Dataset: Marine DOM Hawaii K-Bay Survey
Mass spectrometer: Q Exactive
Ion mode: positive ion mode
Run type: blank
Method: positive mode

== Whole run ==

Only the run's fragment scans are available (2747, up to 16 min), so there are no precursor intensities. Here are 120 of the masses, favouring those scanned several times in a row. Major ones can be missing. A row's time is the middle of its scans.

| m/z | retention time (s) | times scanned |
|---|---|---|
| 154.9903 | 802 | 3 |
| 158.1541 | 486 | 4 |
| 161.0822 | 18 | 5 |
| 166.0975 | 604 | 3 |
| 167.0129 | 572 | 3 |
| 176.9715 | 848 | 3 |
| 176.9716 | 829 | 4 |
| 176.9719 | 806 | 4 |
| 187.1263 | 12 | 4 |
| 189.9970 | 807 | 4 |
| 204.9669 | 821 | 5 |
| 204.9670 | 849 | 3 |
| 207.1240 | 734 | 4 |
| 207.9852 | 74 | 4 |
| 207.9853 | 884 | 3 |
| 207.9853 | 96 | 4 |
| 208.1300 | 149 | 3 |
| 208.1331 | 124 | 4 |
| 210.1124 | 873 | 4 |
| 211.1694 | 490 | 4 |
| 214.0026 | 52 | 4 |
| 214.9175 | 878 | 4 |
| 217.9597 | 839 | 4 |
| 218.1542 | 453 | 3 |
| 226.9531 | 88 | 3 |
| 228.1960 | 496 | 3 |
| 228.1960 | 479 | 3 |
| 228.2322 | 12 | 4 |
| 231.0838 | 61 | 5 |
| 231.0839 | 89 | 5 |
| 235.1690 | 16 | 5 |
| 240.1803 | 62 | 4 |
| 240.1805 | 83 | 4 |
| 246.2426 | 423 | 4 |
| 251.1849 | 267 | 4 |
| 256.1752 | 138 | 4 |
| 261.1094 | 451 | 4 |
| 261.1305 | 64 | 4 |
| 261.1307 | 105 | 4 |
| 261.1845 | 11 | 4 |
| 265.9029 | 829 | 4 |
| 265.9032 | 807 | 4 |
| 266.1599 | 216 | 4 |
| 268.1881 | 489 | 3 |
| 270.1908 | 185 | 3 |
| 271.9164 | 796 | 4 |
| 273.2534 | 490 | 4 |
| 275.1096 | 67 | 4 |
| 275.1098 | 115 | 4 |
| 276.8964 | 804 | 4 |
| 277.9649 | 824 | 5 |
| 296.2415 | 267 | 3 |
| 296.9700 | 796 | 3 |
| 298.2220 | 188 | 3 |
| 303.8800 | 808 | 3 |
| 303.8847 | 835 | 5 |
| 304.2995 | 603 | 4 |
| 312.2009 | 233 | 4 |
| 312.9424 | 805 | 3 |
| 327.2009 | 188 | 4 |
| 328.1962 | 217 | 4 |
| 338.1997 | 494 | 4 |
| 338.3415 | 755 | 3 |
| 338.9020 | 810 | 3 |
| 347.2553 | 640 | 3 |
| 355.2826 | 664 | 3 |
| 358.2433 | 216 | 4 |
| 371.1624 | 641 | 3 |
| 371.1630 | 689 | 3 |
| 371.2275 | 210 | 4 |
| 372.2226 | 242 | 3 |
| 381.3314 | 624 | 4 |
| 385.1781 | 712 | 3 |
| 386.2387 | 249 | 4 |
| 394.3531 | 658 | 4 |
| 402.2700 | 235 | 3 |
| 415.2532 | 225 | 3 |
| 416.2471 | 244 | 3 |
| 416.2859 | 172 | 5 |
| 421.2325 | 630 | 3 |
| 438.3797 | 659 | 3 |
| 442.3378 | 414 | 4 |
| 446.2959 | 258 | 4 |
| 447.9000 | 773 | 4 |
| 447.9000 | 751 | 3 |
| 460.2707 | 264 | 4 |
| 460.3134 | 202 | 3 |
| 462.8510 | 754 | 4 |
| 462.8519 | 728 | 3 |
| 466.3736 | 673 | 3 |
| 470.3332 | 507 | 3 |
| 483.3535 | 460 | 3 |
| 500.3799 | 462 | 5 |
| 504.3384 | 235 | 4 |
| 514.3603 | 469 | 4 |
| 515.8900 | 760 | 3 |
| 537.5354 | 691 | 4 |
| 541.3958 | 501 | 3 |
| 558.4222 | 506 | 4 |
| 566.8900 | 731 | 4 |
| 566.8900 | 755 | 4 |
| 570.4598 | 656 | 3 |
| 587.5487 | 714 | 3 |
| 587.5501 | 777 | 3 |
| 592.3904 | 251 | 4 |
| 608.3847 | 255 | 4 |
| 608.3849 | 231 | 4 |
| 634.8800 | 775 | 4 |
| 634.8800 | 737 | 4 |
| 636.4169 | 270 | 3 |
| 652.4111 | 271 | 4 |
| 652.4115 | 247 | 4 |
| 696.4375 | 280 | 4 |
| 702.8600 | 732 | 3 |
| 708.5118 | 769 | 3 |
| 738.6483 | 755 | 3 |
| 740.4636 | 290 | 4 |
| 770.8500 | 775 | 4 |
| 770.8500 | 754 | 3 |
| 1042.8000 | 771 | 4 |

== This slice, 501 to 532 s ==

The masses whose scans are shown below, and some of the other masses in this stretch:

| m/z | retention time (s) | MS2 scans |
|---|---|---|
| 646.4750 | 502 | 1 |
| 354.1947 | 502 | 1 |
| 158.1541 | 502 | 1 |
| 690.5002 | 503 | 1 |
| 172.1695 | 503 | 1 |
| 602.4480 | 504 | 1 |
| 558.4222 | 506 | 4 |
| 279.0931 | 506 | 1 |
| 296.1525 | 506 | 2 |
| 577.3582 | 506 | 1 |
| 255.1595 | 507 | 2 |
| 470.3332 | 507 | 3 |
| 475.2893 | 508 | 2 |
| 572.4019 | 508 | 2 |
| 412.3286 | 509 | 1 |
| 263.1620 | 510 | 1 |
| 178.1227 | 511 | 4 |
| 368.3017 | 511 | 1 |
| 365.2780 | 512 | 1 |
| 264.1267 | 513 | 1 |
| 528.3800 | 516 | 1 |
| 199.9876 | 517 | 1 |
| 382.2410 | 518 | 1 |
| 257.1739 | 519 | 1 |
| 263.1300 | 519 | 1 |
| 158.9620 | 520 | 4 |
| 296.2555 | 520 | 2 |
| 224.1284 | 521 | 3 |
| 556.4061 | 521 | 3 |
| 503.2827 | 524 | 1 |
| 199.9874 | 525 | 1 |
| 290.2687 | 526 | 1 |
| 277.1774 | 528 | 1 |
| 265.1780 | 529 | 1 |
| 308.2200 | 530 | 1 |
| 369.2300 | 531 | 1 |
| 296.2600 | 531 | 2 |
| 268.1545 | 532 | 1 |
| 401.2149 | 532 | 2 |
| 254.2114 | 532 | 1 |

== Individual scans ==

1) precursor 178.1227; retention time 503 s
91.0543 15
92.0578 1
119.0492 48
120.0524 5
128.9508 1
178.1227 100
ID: Ion formula C11H16NO+; adduct and structure open. May be an in-source fragment. (p = 1.00).
Fragment ions: 91.0543: C7H7+ (C4H9NO lost); 119.0492: C8H7O+ (C3H9N lost); 178.1227: precursor

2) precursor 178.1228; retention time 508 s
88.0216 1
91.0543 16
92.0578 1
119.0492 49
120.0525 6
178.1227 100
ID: Ion formula C11H16NO+; adduct and structure open. May be an in-source fragment. (p = 1.00).
Fragment ions: 91.0543: C7H7+ (C4H9NO lost); 119.0492: C8H7O+ (C3H9N lost); 178.1227: precursor

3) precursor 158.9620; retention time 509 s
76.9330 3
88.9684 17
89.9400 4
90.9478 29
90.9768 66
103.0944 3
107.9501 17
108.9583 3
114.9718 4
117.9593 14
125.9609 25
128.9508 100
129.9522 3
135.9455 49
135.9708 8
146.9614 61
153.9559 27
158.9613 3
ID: Likely salt cluster ion. (p = 0.80)

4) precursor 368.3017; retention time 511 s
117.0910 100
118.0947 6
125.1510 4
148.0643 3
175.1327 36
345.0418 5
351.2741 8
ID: Ion C18H42NO6+, likely [M+NH4]+ of C18H38O6; structure open. (p = 0.96). Likely class: Organooxygen compounds.
Fragment ions: 117.0910: C6H13O2+; 175.1327: C9H19O3+; 351.2741: C18H39O6+ (NH3 lost)
Ranked candidates for C18H38O6 [M+NH4]+: CCCOCC(C)OCC(C)OCC(C)OCC(C)OCC(C)O, p=0.16; CC(O)COC(C)COC(C)COC(C)COC(C)COC(C)C (in silico), p=0.13; CCCOC(C)COC(C)COC(C)COC(C)COC(C)CO, p=0.11; CCCOCCCOCCCOCCCOCCCOCCCO, p=0.10; other, p=0.50

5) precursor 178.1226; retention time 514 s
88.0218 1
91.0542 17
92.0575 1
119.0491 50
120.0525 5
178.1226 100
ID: Ion formula C11H16NO+; adduct and structure open. May be an in-source fragment. (p = 1.00).
Fragment ions: 91.0542: C7H7+ (C4H9NO lost); 119.0491: C8H7O+ (C3H9N lost); 178.1226: precursor

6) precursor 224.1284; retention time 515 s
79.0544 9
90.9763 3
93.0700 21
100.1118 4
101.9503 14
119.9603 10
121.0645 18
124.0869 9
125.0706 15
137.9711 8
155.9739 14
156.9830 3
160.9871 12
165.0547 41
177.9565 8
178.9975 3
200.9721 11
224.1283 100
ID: Ion formula C12H18NO3+; adduct and structure open.

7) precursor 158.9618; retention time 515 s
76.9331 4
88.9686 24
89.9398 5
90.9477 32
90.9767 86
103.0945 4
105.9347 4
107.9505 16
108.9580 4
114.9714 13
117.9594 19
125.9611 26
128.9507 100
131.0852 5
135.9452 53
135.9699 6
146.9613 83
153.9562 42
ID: Likely salt cluster ion. (p = 0.80)

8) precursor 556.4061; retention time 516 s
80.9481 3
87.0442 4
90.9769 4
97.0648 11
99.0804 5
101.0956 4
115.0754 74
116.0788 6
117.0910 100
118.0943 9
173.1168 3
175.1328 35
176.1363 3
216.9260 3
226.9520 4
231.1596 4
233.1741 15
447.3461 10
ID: Ion C27H58NO10+, likely [M+NH4]+ of C27H54O10; structure open. (p = 0.95).
Fragment ions: 97.0648: C6H9O+; 99.0804: C6H11O+; 115.0754: C6H11O2+; 117.0910: C6H13O2+; 175.1328: C9H19O3+; 233.1741: C12H25O4+

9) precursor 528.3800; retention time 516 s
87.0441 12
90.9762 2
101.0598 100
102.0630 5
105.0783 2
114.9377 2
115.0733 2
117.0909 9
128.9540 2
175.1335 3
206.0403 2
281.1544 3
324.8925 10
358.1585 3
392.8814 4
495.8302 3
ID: Fragments with one fitting formula: 117.0909 C6H13O2+, 101.0598 C5H9O2+, 87.0441 C4H7O2+.

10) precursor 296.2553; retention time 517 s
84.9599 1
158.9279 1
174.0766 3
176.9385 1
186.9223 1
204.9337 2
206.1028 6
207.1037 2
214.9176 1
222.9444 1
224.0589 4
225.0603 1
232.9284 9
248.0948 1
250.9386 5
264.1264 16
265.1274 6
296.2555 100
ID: Ion formula C16H35NNaO2+; adduct and structure open. This ion alone may not settle the call.

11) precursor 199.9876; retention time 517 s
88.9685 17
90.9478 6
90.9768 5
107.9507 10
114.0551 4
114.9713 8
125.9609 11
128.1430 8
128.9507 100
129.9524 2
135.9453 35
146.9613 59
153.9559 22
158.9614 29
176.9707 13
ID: Likely inorganic or metal-containing ion. (p = 0.80)

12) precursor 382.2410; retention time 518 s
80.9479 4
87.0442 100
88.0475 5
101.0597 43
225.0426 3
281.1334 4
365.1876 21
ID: Ion formula C17H36NO8+; adduct and structure open. (p = 0.97).
Fragment ions: 87.0442: C4H7O2+; 101.0597: C5H9O2+

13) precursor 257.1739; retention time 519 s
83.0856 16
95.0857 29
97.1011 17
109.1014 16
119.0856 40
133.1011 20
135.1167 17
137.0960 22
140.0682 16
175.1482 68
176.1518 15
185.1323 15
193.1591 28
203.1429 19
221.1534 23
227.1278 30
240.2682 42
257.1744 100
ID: Ion C14H25O4+, likely [M+H]+ of C14H24O4; structure open. (p = 0.93). Likely class: Fatty Acyls.
Fragment ions: 83.0856: C6H11+ (C8H14O4 lost); 95.0857: C7H11+ (C7H14O4 lost); 97.1011: C7H13+ (C7H12O4 lost); 109.1014: C8H13+ (C6H12O4 lost); 119.0856: C9H11+; 133.1011: C10H13+; 135.1167: C10H15+ (C4H10O4 lost); 137.0960: C9H13O+ (C5H12O3 lost); 175.1482: C13H19+; 185.1323: C14H17+; 193.1591: C13H21O+ (CH2O2 + H2O lost); 203.1429: C14H19O+ (3 H2O lost); 221.1534: C14H21O2+ (2 H2O lost); 227.1278: C12H19O4+ (C2H6 lost); 257.1744: precursor

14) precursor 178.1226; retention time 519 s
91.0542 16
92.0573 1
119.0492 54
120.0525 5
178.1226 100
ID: Ion formula C11H16NO+; adduct and structure open. (p = 1.00).
Fragment ions: 91.0542: C7H7+ (C4H9NO lost); 119.0492: C8H7O+ (C3H9N lost); 178.1226: precursor

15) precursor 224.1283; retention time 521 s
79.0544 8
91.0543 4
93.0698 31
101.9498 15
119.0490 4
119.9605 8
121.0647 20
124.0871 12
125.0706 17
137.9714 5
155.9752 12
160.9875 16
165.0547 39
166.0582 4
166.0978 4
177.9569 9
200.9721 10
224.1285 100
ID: Ion formula C12H18NO3+; adduct and structure open.

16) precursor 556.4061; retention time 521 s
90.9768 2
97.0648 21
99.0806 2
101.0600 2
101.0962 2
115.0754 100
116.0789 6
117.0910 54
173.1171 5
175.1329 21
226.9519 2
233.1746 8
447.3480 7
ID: Ion C27H58NO10+, likely [M+NH4]+ of C27H54O10; structure open. (p = 0.97).
Fragment ions: 97.0648: C6H9O+; 115.0754: C6H11O2+; 117.0910: C6H13O2+; 173.1171: C9H17O3+; 175.1329: C9H19O3+; 233.1746: C12H25O4+

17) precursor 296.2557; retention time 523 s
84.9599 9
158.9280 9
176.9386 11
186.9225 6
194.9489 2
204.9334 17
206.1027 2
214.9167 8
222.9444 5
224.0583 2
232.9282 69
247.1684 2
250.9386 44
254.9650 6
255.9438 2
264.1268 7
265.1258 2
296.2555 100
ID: Likely inorganic or metal-containing ion. (p = 0.80)

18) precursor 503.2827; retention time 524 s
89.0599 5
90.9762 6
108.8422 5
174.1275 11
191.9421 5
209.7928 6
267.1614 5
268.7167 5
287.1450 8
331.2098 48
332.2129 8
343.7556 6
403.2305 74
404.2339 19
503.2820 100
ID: Fragments with one fitting formula: 174.1275 C12H16N+, 89.0599 C4H9O2+.

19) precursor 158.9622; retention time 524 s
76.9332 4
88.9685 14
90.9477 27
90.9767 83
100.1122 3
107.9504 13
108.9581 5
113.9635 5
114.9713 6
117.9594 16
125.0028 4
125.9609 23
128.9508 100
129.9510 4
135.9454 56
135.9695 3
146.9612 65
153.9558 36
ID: Likely salt cluster ion. (p = 0.80)

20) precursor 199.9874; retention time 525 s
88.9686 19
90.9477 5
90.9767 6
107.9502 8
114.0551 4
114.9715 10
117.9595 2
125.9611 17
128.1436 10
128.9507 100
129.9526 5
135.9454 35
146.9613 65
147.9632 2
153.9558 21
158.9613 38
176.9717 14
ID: Likely inorganic or metal-containing ion. (p = 0.80)

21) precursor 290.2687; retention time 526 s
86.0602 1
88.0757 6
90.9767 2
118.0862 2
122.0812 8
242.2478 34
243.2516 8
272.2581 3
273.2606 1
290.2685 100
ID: Ion C16H36NO3+, likely [M+H]+ of C16H35NO3; structure open. (p = 0.81). Likely class: Organonitrogen compounds.
Fragment ions: 88.0757: C4H10NO+; 118.0862: C5H12NO2+ (C11H24O lost); 122.0812: C4H12NO3+ (C12H24 lost); 242.2478: C15H32NO+ (CH4O2 lost); 272.2581: C16H34NO2+ (H2O lost); 290.2685: precursor
Ranked candidates for C16H35NO3 [M+H]+: N,N-bis(2-hydroxyethyl)dodecan-1-amine oxide, CCCCCCCCCCCC[N+]([O-])(CCO)CCO, p=0.46; other, p=0.54

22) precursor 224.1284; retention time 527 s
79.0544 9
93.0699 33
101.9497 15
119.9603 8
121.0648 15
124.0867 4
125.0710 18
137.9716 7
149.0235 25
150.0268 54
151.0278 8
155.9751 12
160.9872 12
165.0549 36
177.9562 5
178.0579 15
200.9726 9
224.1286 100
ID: Tentative composition C12H18NO3+.

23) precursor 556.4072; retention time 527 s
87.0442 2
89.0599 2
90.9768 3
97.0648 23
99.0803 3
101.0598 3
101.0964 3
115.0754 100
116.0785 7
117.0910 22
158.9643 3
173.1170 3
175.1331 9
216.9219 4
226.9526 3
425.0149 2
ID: Ion C27H58NO10+, likely [M+NH4]+ of C27H54O10; structure open. (p = 0.95).
Fragment ions: 97.0648: C6H9O+; 115.0754: C6H11O2+; 117.0910: C6H13O2+; 175.1331: C9H19O3+

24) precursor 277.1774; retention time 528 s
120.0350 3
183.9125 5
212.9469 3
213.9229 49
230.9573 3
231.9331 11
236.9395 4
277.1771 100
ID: Ion formula C15H26NaO3+; adduct and structure open. This ion alone may not settle the call.

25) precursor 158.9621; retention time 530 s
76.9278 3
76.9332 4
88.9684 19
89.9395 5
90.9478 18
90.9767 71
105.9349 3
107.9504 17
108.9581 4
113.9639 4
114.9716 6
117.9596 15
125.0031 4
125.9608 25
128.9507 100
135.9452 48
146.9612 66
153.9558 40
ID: Likely salt cluster ion. (p = 0.80)

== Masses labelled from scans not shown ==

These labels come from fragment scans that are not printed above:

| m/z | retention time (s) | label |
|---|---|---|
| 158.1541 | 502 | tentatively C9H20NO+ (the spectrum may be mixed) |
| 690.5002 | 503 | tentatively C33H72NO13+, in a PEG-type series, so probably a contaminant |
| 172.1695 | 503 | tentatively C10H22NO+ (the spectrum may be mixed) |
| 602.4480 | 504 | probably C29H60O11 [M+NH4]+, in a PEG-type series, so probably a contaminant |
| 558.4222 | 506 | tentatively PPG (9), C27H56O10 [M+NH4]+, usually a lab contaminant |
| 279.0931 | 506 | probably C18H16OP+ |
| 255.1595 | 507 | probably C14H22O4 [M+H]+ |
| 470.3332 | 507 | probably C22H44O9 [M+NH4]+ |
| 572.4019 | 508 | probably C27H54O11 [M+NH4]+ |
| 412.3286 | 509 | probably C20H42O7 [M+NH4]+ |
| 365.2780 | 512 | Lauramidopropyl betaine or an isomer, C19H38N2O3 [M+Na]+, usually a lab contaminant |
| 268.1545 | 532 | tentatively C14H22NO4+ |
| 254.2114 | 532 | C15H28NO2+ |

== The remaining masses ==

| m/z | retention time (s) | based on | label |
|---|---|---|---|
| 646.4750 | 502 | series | probably a PEG-type polymer or detergent, in a series with steps of C2H4O |
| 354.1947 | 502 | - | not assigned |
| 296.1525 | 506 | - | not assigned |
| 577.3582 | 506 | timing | probably [M+Na]+ of the molecule that gives 572.4019 (C27H54O11) |
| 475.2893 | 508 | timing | probably [M+Na]+ of the molecule that gives 470.3332 (C22H44O9) |
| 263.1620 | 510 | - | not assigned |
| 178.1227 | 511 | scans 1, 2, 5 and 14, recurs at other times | C11H16NO+ (perhaps background, or a peak's tail) |
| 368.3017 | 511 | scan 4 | probably C18H38O6 [M+NH4]+ |
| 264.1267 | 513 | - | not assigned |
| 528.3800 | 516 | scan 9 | not assigned |
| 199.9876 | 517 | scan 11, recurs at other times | probably an inorganic or metal-containing ion (perhaps background, or a peak's tail) |
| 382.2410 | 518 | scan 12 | C17H36NO8+ |
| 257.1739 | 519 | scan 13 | probably C14H24O4 [M+H]+ |
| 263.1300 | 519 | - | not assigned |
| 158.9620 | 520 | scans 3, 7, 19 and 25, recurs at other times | probably a salt cluster ion (perhaps background, or a peak's tail) |
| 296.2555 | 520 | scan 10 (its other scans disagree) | probably C16H35NNaO2+ |
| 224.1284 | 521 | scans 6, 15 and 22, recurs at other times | probably C12H18NO3+ (perhaps background, or a peak's tail) |
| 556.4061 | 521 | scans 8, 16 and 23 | probably C27H54O10 [M+NH4]+ |
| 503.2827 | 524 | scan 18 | not assigned |
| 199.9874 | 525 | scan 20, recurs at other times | probably an inorganic or metal-containing ion (perhaps background, or a peak's tail) |
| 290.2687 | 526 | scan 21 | probably C16H35NO3 [M+H]+ |
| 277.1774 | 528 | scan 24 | probably C15H26NaO3+ |
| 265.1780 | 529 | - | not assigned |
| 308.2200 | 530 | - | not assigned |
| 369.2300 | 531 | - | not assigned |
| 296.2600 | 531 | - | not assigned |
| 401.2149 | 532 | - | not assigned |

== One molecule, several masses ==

- At 507 s, 2 masses probably come from one molecule, C22H44O9: 470.3332 [M+NH4]+ and 475.2893 [M+Na]+.
- At 508 s, 2 masses probably come from one molecule, C27H54O11: 572.4019 [M+NH4]+ and 577.3582 [M+Na]+.